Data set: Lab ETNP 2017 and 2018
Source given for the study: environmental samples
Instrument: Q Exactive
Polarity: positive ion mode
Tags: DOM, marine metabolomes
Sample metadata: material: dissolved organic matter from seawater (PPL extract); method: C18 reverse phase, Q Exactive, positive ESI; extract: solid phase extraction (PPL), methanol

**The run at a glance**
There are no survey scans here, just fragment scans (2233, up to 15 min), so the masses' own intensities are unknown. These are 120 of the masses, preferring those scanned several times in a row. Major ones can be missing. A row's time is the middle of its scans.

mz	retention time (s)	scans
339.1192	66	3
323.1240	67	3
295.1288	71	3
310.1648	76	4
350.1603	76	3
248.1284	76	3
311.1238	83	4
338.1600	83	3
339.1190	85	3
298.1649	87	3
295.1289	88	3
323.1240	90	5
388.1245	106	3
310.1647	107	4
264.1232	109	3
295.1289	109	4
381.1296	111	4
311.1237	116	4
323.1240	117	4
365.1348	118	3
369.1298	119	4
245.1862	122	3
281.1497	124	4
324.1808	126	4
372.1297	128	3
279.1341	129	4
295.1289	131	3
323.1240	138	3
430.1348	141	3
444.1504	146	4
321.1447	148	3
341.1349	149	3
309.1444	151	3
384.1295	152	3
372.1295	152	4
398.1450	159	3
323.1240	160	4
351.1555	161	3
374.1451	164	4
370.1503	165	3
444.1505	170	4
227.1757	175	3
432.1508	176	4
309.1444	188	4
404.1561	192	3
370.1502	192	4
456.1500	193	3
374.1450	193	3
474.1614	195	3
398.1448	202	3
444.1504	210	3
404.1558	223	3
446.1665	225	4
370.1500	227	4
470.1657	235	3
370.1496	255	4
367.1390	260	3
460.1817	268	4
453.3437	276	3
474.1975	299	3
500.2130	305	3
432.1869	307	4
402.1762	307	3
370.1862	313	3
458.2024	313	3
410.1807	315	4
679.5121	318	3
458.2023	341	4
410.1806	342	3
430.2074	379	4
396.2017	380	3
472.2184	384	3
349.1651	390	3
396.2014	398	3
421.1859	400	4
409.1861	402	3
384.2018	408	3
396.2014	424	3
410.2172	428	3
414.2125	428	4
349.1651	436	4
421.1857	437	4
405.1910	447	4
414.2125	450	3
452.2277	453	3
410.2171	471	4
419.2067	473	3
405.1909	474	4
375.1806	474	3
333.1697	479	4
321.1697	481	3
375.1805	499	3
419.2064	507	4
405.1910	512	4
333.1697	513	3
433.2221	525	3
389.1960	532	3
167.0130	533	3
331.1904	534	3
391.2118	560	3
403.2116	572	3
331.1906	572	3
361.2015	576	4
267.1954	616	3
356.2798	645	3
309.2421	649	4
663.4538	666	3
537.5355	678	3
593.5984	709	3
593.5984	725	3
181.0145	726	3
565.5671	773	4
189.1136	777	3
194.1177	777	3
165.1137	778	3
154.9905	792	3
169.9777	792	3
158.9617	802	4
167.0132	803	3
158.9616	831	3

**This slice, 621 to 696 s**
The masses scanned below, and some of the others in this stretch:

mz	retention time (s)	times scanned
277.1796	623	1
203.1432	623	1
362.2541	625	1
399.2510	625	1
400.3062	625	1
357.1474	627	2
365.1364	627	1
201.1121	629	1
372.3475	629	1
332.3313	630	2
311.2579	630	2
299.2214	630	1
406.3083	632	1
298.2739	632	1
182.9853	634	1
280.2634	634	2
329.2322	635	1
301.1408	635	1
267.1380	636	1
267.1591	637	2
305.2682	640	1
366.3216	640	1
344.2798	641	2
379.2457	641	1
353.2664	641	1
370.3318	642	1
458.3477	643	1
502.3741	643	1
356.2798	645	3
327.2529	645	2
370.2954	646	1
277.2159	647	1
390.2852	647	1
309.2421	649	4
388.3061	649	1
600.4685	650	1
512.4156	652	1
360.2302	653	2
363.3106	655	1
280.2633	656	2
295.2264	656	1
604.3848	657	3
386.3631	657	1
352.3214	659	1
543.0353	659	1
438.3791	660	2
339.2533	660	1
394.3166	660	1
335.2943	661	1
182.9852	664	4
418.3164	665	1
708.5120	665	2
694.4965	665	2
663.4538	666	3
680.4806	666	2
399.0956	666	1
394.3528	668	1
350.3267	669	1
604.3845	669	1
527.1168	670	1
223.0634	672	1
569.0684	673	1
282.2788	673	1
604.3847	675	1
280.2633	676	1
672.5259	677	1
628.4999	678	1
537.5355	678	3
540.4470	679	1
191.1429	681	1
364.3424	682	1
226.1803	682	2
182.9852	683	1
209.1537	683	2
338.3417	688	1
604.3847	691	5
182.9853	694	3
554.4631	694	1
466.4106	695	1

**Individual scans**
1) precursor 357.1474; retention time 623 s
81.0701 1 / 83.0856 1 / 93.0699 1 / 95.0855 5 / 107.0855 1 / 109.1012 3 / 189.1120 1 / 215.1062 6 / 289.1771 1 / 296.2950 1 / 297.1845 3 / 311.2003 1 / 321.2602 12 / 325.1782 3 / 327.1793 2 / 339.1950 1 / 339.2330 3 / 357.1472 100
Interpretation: By mass alone: 109.1012 C8H13+, 107.0855 C8H11+, 95.0855 C7H11+, 93.0699 C7H9+, 83.0856 C6H11+, 81.0701 C6H9+. Formula: undetermined. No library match.

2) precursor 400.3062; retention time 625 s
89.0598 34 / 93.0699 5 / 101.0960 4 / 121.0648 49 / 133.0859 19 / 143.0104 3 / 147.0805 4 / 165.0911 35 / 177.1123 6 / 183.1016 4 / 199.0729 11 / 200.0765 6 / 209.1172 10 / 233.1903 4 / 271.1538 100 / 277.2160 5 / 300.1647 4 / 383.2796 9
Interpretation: [M+NH4]+ of C22H38O5; a weak lead is Triton X-45(n=4), CC(C)(C)CC(C)(C)c1ccc(OCCOCCOCCOCCO)cc1 or something close to it. Confidence 0.51.
Candidates for C22H38O5 [M+NH4]+, with the chance of each:
  Triton X-45(n=4), CC(C)(C)CC(C)(C)c1ccc(OCCOCCOCCOCCO)cc1 0.35
  something else 0.65
Peaks:
  383.2796 = C22H39O5+ loss of NH3
  271.1538 = C14H23O5+
  209.1172 = C12H17O3+
  165.0911 = C10H13O2+
  147.0805 = C10H11O+
  121.0648 = C8H9O+
  93.0699 = C7H9+

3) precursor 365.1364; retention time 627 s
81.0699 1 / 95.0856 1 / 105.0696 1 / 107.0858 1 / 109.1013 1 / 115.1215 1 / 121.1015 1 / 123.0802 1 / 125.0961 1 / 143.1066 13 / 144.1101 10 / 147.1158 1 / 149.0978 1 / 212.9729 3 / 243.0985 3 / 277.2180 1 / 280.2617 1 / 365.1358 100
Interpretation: C20H22NaO5+; most likely C20H22O5 as [M+Na]+. No structure assigned. Confidence 0.88.
Peaks:
  365.1358 = C20H22NaO5+ (precursor)
  243.0985 = C13H16NaO3+
  143.1066 = C8H15O2+
  125.0961 = C8H13O+
  123.0802 = C8H11O+
  121.1015 = C9H13+
  109.1013 = C8H13+
  107.0858 = C8H11+
  105.0696 = C8H9+
  95.0856 = C7H11+
  81.0699 = C6H9+

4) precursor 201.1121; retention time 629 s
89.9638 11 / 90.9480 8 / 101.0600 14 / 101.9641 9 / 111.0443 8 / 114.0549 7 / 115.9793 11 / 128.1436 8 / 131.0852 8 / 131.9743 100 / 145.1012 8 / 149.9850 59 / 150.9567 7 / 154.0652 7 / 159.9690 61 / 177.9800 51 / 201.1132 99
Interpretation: Best ion formula, uncertain: C10H17O4+. This scan alone may not settle the call.

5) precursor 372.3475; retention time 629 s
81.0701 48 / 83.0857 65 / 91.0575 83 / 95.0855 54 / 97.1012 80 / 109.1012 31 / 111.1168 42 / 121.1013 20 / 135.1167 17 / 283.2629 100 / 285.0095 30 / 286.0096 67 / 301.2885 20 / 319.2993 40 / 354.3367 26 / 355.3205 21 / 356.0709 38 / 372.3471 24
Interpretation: C22H46NO3+; most likely C22H45NO3 as [M+H]+. No structure assigned. Confidence 0.87.
Peaks:
  372.3471 = C22H46NO3+ (precursor)
  355.3205 = C22H43O3+ loss of NH3
  354.3367 = C22H44NO2+ loss of H2O
  319.2993 = C22H39O+ loss of 2 H2O + NH3
  301.2885 = C22H37+
  283.2629 = C18H35O2+ loss of C4H11NO
  135.1167 = C10H15+
  121.1013 = C9H13+
  111.1168 = C8H15+
  109.1012 = C8H13+
  97.1012 = C7H13+
  95.0855 = C7H11+
  83.0857 = C6H11+
  81.0701 = C6H9+

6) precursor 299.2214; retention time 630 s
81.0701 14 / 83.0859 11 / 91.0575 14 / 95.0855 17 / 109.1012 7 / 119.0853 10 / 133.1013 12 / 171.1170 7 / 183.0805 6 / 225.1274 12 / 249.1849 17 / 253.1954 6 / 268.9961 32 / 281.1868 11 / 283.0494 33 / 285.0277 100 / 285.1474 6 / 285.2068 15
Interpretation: Ion formula C17H31O4+; adduct and structure open. This scan alone may not settle the call.

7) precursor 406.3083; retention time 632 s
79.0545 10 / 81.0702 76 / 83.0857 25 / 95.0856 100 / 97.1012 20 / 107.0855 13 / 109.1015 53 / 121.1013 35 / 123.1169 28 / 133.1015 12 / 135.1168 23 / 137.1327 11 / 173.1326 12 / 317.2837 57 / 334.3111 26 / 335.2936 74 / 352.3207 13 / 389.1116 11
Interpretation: Formula candidates: C21H45NO4P+ 0.52. If right, neutral C21H44NO4P, [M+H]+. Assuming C21H45NO4P+: assigned product ions: 173.1326 C13H17+, 137.1327 C10H17+, 135.1168 C10H15+, 133.1015 C10H13+, 123.1169 C9H15+, 121.1013 C9H13+, 109.1015 C8H13+, 107.0855 C8H11+, 97.1012 C7H13+, 95.0856 C7H11+, 83.0857 C6H11+, 81.0702 C6H9+, 79.0545 C6H7+. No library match.

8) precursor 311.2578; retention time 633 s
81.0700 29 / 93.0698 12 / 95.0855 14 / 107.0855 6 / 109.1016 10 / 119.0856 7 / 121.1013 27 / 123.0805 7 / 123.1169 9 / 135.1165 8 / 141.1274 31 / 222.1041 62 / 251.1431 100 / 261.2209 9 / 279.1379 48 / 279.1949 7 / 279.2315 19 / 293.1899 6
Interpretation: Best ion formula, uncertain: C19H35O3+. Much of the strong signal is not assigned to this ion.

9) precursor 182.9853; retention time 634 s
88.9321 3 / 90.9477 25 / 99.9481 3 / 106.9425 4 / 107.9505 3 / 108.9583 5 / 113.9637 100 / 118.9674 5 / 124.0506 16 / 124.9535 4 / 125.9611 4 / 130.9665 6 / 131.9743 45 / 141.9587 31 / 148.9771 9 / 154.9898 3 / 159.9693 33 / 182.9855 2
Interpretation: Reads as inorganic or metal-containing ion. Confidence 0.80.

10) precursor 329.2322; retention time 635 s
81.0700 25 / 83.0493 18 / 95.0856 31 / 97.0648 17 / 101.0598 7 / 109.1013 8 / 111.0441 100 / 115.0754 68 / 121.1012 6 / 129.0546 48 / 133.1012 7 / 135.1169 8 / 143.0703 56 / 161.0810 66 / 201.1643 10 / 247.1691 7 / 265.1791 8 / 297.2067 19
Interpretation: C18H33O5+; most likely C18H32O5 as [M+H]+. No structure assigned. Confidence 0.85.
Peaks:
  297.2067 = C17H29O4+ loss of CH4O
  265.1791 = C16H25O3+
  247.1691 = C16H23O2+
  201.1643 = C15H21+
  161.0810 = C7H13O4+
  143.0703 = C7H11O3+
  135.1169 = C10H15+
  133.1012 = C10H13+
  129.0546 = C6H9O3+
  121.1012 = C9H13+
  115.0754 = C6H11O2+
  111.0441 = C6H7O2+
  109.1013 = C8H13+
  101.0598 = C5H9O2+
  97.0648 = C6H9O+
  95.0856 = C7H11+
  83.0493 = C5H7O+
  81.0700 = C6H9+

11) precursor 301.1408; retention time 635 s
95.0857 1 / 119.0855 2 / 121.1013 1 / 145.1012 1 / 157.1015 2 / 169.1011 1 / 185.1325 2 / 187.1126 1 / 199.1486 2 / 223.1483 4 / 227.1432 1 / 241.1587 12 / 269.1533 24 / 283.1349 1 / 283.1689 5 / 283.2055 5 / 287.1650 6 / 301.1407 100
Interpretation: Best ion formula, uncertain: C16H22NaO4+. This scan alone may not settle the call.

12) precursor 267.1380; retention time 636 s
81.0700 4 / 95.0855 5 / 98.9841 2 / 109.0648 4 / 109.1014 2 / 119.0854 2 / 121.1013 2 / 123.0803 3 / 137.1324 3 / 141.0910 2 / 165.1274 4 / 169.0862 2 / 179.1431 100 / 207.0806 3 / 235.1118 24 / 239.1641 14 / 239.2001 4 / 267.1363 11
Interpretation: Best ion formula, uncertain: C18H19O2+.

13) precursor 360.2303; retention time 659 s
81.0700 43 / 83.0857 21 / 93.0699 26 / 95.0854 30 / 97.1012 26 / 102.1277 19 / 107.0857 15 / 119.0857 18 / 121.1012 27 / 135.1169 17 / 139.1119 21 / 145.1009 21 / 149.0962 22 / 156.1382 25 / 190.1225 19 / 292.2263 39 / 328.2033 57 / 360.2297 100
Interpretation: Neutral losses: CH4O to 328.2033. By mass alone: 156.1382 C9H18NO+, 149.0962 C10H13O+, 145.1009 C11H13+, 139.1119 C9H15O+, 135.1169 C10H15+, 121.1012 C9H13+, 119.0857 C9H11+, 107.0857 C8H11+, 102.1277 C6H16N+, 97.1012 C7H13+, 95.0854 C7H11+, 93.0699 C7H9+, 83.0857 C6H11+, 81.0700 C6H9+. Formula candidates: C18H35NO4P+ 0.18. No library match.

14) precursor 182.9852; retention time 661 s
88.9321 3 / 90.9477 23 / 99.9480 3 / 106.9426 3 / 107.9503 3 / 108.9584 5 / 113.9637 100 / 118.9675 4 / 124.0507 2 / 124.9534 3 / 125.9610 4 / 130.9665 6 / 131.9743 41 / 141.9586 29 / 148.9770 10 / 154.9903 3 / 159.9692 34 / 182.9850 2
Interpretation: Likely iron adduct ion: FeC5H7N2O2+. Confidence 0.91.

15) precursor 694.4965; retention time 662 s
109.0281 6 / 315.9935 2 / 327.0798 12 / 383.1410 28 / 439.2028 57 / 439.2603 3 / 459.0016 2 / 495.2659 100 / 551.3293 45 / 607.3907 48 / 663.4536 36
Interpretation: Neutral losses: CH5N to 663.4536. By mass alone: 109.0281 C6H5O2+. Formula candidates: C43H69NO4P+ 0.24. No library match.

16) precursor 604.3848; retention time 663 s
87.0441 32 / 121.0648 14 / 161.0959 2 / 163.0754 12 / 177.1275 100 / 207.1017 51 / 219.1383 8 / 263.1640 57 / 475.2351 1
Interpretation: Likely Cc1cc(CCC(=O)OCCOCCOCCOC(=O)CCc2cc(C)c(O)c(C(C)(C)C)c2)cc(C(C)(C)C)c1O (C34H50O8, [M+NH4]+). Confidence 0.85. Likely class: Benzene and substituted derivatives.
Candidates for C34H50O8 [M+NH4]+, with the chance of each:
  Cc1cc(CCC(=O)OCCOCCOCCOC(=O)CCc2cc(C)c(O)c(C(C)(C)C)c2)cc(C(C)(C)C)c1O 0.85
  something else 0.15
Peaks:
  263.1640 = C16H23O3+ from *CCOC(=O)CCc1cc(C)c(O)c(C(C)(C)C)c1
  219.1383 = C14H19O2+ from *C(=O)CCc1cc(C)c(O)c(C(C)(C)C)c1
  207.1017 = C12H15O3+
  177.1275 = C12H17O+ from *Cc1cc(C)c(O)c(C(C)(C)C)c1
  163.0754 = C10H11O2+
  121.0648 = C8H9O+
  87.0441 = C4H7O2+

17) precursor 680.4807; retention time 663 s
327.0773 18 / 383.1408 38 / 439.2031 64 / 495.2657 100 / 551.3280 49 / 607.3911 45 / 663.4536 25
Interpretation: Likely Tris(2,4-di-tert-butylphenyl)phosphate, CC(C)(C)c1ccc(OP(=O)(Oc2ccc(C(C)(C)C)cc2C(C)(C)C)Oc2ccc(C(C)(C)C)cc2C(C)(C)C)c(C(C)(C)C)c1 (C42H63O4P, [M+NH4]+). Confidence 0.84. Likely class: Organic phosphoric acids and derivatives.
Candidates for C42H63O4P [M+NH4]+, with the chance of each:
  Tris(2,4-di-tert-butylphenyl)phosphate, CC(C)(C)c1ccc(OP(=O)(Oc2ccc(C(C)(C)C)cc2C(C)(C)C)Oc2ccc(C(C)(C)C)cc2C(C)(C)C)c(C(C)(C)C)c1 0.84
  something else 0.16
Peaks:
  663.4536 = C42H64O4P+ loss of NH3
  607.3911 = C38H56O4P+ loss of C4H11N
  551.3280 = C34H48O4P+
  495.2657 = C30H40O4P+
  439.2031 = C26H32O4P+
  383.1408 = C22H24O4P+
  327.0773 = C18H16O4P+

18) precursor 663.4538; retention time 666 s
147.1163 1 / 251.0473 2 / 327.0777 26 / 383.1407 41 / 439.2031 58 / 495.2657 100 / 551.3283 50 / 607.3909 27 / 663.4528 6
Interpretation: Comes out with scan 17, and together they fit one molecule, C42H63O4P, as [M+NH4]+ there and [M+H]+ here. Level 2: Tris(2,4-di-tert-butylphenyl)phosphate | C42H63O4P | [M+H]+ | CC(C)(C)c1ccc(OP(=O)(Oc2ccc(C(C)(C)C)cc2C(C)(C)C)Oc2ccc(C(C)(C)C)cc2C(C)(C)C)c(C(C)(C)C)c1. (Organic acids and derivatives / Organic phosphoric acids and derivatives).
Peaks:
  663.4528 = C42H64O4P+ (precursor)
  607.3909 = C38H56O4P+ loss of C4H8
  551.3283 = C34H48O4P+
  495.2657 = C30H40O4P+
  439.2031 = C26H32O4P+
  383.1407 = C22H24O4P+

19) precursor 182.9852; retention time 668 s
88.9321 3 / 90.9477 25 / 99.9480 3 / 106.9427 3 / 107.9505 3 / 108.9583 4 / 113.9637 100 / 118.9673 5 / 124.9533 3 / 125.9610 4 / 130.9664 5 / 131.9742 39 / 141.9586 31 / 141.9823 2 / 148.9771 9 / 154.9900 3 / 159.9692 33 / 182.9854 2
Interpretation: Likely iron adduct ion: FeC5H7N2O2+. Confidence 0.91.

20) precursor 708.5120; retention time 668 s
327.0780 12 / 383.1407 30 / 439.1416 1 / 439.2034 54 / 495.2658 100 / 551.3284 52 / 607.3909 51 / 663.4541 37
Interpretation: Neutral losses: C2H7N to 663.4541. Formula candidates: C44H71NO4P+ 0.17. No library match.

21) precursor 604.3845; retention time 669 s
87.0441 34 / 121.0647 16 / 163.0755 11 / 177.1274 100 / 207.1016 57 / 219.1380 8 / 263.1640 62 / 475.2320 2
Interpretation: Likely Cc1cc(CCC(=O)OCCOCCOCCOC(=O)CCc2cc(C)c(O)c(C(C)(C)C)c2)cc(C(C)(C)C)c1O (C34H50O8, [M+NH4]+). Confidence 0.85. Likely class: Benzene and substituted derivatives.
Candidates for C34H50O8 [M+NH4]+, with the chance of each:
  Cc1cc(CCC(=O)OCCOCCOCCOC(=O)CCc2cc(C)c(O)c(C(C)(C)C)c2)cc(C(C)(C)C)c1O 0.85
  something else 0.15
Peaks:
  263.1640 = C16H23O3+ from *CCOC(=O)CCc1cc(C)c(O)c(C(C)(C)C)c1
  219.1380 = C14H19O2+ from *C(=O)CCc1cc(C)c(O)c(C(C)(C)C)c1
  207.1016 = C12H15O3+
  177.1274 = C12H17O+ from *Cc1cc(C)c(O)c(C(C)(C)C)c1
  163.0755 = C10H11O2+
  121.0647 = C8H9O+
  87.0441 = C4H7O2+

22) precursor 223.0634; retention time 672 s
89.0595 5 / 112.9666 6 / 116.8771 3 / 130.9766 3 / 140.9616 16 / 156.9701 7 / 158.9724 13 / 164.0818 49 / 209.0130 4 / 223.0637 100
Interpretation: Likely iron adduct ion: FeC8H18NONa+. This scan alone may not settle the call. Confidence 0.69.

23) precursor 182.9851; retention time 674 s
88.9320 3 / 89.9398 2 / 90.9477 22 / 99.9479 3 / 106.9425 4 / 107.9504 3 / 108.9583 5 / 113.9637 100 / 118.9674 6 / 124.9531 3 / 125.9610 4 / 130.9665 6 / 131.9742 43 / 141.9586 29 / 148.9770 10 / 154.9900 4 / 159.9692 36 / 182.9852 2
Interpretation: Likely iron adduct ion: FeC5H7N2O2+. Confidence 0.91.

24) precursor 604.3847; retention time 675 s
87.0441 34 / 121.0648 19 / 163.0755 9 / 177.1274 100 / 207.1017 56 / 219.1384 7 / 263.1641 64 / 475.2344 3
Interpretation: Likely Cc1cc(CCC(=O)OCCOCCOCCOC(=O)CCc2cc(C)c(O)c(C(C)(C)C)c2)cc(C(C)(C)C)c1O (C34H50O8, [M+NH4]+). Confidence 0.85. Likely class: Benzene and substituted derivatives.
Candidates for C34H50O8 [M+NH4]+, with the chance of each:
  Cc1cc(CCC(=O)OCCOCCOCCOC(=O)CCc2cc(C)c(O)c(C(C)(C)C)c2)cc(C(C)(C)C)c1O 0.85
  something else 0.15
Peaks:
  263.1641 = C16H23O3+ from *CCOC(=O)CCc1cc(C)c(O)c(C(C)(C)C)c1
  219.1384 = C14H19O2+ from *C(=O)CCc1cc(C)c(O)c(C(C)(C)C)c1
  207.1017 = C12H15O3+
  177.1274 = C12H17O+ from *Cc1cc(C)c(O)c(C(C)(C)C)c1
  163.0755 = C10H11O2+
  121.0648 = C8H9O+
  87.0441 = C4H7O2+

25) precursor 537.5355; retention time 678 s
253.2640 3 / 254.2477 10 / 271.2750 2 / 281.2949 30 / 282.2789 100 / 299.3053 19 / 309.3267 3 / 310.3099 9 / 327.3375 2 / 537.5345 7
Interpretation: [M+H]+ of C34H68N2O2; a weak lead is N-[2-(hexadecanoylamino)ethyl]hexadecanamide, CCCCCCCCCCCCCCCC(=O)NCCNC(=O)CCCCCCCCCCCCCCC or something close to it. Confidence 0.57. Likely class: Fatty Acyls.
Peaks:
  537.5345 = C34H69N2O2+ (precursor)
  310.3099 = C20H40NO+
  299.3053 = C18H39N2O+
  282.2789 = C18H36NO+
  281.2949 = C18H37N2+
  254.2477 = C16H32NO+

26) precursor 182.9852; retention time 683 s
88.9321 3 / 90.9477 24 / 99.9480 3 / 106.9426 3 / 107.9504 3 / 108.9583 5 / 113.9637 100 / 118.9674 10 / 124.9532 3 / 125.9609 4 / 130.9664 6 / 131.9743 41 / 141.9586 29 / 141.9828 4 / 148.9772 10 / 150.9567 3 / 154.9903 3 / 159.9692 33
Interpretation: Likely iron adduct ion: FeC5H7N2O2+. Confidence 0.91.

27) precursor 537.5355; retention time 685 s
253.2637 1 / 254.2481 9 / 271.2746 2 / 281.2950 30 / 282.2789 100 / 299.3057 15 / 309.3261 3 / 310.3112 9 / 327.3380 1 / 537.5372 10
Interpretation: [M+H]+ of C34H68N2O2; a weak lead is N-[2-(hexadecanoylamino)ethyl]hexadecanamide, CCCCCCCCCCCCCCCC(=O)NCCNC(=O)CCCCCCCCCCCCCCC or something close to it. Confidence 0.57. Likely class: Fatty Acyls.
Peaks:
  537.5372 = C34H69N2O2+ (precursor)
  310.3112 = C20H40NO+
  299.3057 = C18H39N2O+
  282.2789 = C18H36NO+
  281.2950 = C18H37N2+
  254.2481 = C16H32NO+

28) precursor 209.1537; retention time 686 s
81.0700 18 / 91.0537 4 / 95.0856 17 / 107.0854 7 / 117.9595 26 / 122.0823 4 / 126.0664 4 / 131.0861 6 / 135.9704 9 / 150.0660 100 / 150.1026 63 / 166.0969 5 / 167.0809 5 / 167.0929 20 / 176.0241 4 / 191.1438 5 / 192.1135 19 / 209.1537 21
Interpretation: Ion formula C13H21O2+; adduct and structure open. This scan alone may not settle the call.

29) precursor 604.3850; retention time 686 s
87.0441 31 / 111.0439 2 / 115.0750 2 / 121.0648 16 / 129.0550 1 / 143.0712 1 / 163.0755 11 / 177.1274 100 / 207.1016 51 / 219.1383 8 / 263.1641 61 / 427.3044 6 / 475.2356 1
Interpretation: Likely Cc1cc(CCC(=O)OCCOCCOCCOC(=O)CCc2cc(C)c(O)c(C(C)(C)C)c2)cc(C(C)(C)C)c1O (C34H50O8, [M+NH4]+). Confidence 0.85. Likely class: Benzene and substituted derivatives.
Candidates for C34H50O8 [M+NH4]+, with the chance of each:
  Cc1cc(CCC(=O)OCCOCCOCCOC(=O)CCc2cc(C)c(O)c(C(C)(C)C)c2)cc(C(C)(C)C)c1O 0.85
  something else 0.15
Peaks:
  427.3044 = C24H43O6+
  263.1641 = C16H23O3+ from *CCOC(=O)CCc1cc(C)c(O)c(C(C)(C)C)c1
  219.1383 = C14H19O2+ from *C(=O)CCc1cc(C)c(O)c(C(C)(C)C)c1
  207.1016 = C12H15O3+
  177.1274 = C12H17O+ from *Cc1cc(C)c(O)c(C(C)(C)C)c1
  163.0755 = C10H11O2+
  121.0648 = C8H9O+
  87.0441 = C4H7O2+

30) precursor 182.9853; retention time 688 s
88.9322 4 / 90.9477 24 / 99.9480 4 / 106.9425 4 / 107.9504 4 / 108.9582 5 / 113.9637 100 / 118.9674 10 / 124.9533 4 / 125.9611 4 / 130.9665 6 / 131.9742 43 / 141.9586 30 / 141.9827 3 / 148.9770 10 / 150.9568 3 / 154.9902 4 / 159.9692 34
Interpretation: Likely iron adduct ion: FeC5H7N2O2+. Confidence 0.91.

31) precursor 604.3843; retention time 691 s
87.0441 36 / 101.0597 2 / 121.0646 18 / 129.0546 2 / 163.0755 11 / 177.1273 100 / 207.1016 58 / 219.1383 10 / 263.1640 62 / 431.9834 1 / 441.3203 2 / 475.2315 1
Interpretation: Likely Cc1cc(CCC(=O)OCCOCCOCCOC(=O)CCc2cc(C)c(O)c(C(C)(C)C)c2)cc(C(C)(C)C)c1O (C34H50O8, [M+NH4]+). Confidence 0.85. Likely class: Benzene and substituted derivatives.
Candidates for C34H50O8 [M+NH4]+, with the chance of each:
  Cc1cc(CCC(=O)OCCOCCOCCOC(=O)CCc2cc(C)c(O)c(C(C)(C)C)c2)cc(C(C)(C)C)c1O 0.85
  something else 0.15
Peaks:
  263.1640 = C16H23O3+ from *CCOC(=O)CCc1cc(C)c(O)c(C(C)(C)C)c1
  219.1383 = C14H19O2+ from *C(=O)CCc1cc(C)c(O)c(C(C)(C)C)c1
  207.1016 = C12H15O3+
  177.1273 = C12H17O+ from *Cc1cc(C)c(O)c(C(C)(C)C)c1
  163.0755 = C10H11O2+
  121.0646 = C8H9O+
  87.0441 = C4H7O2+

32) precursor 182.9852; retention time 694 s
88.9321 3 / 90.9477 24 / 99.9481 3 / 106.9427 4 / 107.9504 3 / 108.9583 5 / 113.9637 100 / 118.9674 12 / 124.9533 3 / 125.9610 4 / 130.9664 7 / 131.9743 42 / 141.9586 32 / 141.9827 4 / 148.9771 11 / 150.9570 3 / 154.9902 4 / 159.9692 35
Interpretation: Likely iron adduct ion: FeC5H7N2O2+. Confidence 0.91.

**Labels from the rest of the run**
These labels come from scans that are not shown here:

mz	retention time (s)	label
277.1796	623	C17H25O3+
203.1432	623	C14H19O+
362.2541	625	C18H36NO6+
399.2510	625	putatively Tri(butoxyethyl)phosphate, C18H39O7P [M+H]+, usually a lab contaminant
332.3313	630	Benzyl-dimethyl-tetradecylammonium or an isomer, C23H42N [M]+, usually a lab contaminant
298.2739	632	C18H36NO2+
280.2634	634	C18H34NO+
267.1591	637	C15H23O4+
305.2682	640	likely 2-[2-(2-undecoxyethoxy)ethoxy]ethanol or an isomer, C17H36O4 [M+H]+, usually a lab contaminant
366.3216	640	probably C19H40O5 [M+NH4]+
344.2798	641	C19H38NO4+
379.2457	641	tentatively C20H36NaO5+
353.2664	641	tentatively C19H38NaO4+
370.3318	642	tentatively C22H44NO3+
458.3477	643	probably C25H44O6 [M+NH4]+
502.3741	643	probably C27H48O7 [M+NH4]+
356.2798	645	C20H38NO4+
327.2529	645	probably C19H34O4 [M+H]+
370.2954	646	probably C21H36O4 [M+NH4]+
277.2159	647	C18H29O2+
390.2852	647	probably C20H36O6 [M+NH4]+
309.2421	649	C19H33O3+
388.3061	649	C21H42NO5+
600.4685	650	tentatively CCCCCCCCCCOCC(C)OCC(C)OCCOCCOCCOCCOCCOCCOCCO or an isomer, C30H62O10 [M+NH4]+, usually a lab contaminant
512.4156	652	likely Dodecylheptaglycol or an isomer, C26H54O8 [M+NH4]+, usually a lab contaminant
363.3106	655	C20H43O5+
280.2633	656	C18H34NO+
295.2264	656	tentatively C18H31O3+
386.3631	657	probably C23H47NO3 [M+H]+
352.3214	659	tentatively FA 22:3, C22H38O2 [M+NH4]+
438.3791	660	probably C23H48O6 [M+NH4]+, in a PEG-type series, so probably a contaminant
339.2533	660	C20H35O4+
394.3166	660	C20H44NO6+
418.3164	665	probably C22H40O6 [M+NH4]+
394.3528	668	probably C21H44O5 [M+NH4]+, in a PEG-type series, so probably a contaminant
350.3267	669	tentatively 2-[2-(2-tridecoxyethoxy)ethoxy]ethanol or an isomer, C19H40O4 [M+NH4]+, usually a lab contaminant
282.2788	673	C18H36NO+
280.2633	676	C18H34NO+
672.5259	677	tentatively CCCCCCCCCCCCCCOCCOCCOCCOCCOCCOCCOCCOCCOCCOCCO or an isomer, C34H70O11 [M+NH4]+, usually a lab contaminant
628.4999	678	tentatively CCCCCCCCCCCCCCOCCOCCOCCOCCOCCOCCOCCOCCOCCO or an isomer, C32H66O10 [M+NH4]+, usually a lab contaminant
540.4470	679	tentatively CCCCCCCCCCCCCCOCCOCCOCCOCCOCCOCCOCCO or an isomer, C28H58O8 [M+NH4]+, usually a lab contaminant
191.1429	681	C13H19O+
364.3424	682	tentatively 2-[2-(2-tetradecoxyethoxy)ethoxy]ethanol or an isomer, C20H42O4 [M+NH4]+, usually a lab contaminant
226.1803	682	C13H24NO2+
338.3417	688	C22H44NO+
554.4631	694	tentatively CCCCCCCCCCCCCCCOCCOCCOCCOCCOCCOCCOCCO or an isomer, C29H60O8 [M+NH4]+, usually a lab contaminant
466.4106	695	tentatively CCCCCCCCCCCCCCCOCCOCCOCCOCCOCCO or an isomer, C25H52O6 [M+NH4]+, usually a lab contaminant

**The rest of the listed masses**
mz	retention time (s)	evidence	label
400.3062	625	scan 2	tentatively Triton X-45(n=4) or an isomer, C22H38O5 [M+NH4]+, usually a lab contaminant
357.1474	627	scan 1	unknown
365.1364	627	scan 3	probably C20H22O5 [M+Na]+
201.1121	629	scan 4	tentatively C10H17O4+
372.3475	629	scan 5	probably C22H45NO3 [M+H]+
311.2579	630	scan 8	tentatively C19H35O3+ (the spectrum may be mixed)
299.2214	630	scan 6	probably C17H31O4+
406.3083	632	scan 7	unknown
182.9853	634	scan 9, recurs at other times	probably an inorganic or metal-containing ion (perhaps background, or a peak's tail)
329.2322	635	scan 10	probably C18H32O5 [M+H]+
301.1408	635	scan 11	tentatively C16H22NaO4+
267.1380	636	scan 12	tentatively C18H19O2+
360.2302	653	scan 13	unknown
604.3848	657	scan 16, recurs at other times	likely Cc1cc(CCC(=O)OCCOCCOCCOC(=O)CCc2cc(C)c(O)c(C(C)(C)C)c2)cc(C(C)(C)C)c1O, C34H50O8 [M+NH4]+, usually a lab contaminant (perhaps background, or a peak's tail)
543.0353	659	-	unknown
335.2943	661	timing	probably [M+H]+ of the molecule that gives 352.3214 (tentatively FA 22:3)
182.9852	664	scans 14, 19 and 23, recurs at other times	probably an iron adduct ion (perhaps background, or a peak's tail)
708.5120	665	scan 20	unknown
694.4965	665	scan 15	unknown
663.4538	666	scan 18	putatively Tris(2,4-di-tert-butylphenyl)phosphate, C42H63O4P [M+H]+, usually a lab contaminant
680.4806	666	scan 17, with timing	probably [M+NH4]+ of the molecule that gives 663.4538 (putatively Tris(2,4-di-tert-butylphenyl)phosphate), usually a lab contaminant
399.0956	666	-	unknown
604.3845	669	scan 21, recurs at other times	likely Cc1cc(CCC(=O)OCCOCCOCCOC(=O)CCc2cc(C)c(O)c(C(C)(C)C)c2)cc(C(C)(C)C)c1O, C34H50O8 [M+NH4]+, usually a lab contaminant (perhaps background, or a peak's tail)
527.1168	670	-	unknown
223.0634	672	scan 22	probably an iron adduct ion
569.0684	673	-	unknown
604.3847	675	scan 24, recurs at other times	likely Cc1cc(CCC(=O)OCCOCCOCCOC(=O)CCc2cc(C)c(O)c(C(C)(C)C)c2)cc(C(C)(C)C)c1O, C34H50O8 [M+NH4]+, usually a lab contaminant (perhaps background, or a peak's tail)
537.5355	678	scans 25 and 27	tentatively N-[2-(hexadecanoylamino)ethyl]hexadecanamide or an isomer, C34H68N2O2 [M+H]+, usually a lab contaminant
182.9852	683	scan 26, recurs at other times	probably an iron adduct ion (perhaps background, or a peak's tail)
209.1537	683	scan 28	probably C13H21O2+
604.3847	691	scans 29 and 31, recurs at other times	likely Cc1cc(CCC(=O)OCCOCCOCCOC(=O)CCc2cc(C)c(O)c(C(C)(C)C)c2)cc(C(C)(C)C)c1O, C34H50O8 [M+NH4]+, usually a lab contaminant (perhaps background, or a peak's tail)
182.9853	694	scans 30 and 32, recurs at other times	probably an iron adduct ion (perhaps background, or a peak's tail)

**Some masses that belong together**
- At 659 s, 2 masses probably come from one molecule, tentatively FA 22:3 (C22H38O2): 352.3214 [M+NH4]+ and 335.2943 [M+H]+.
- At 666 s, 2 masses probably come from one molecule, putatively Tris(2,4-di-tert-butylphenyl)phosphate (C42H63O4P), usually a lab contaminant: 663.4538 [M+H]+ and 680.4806 [M+NH4]+.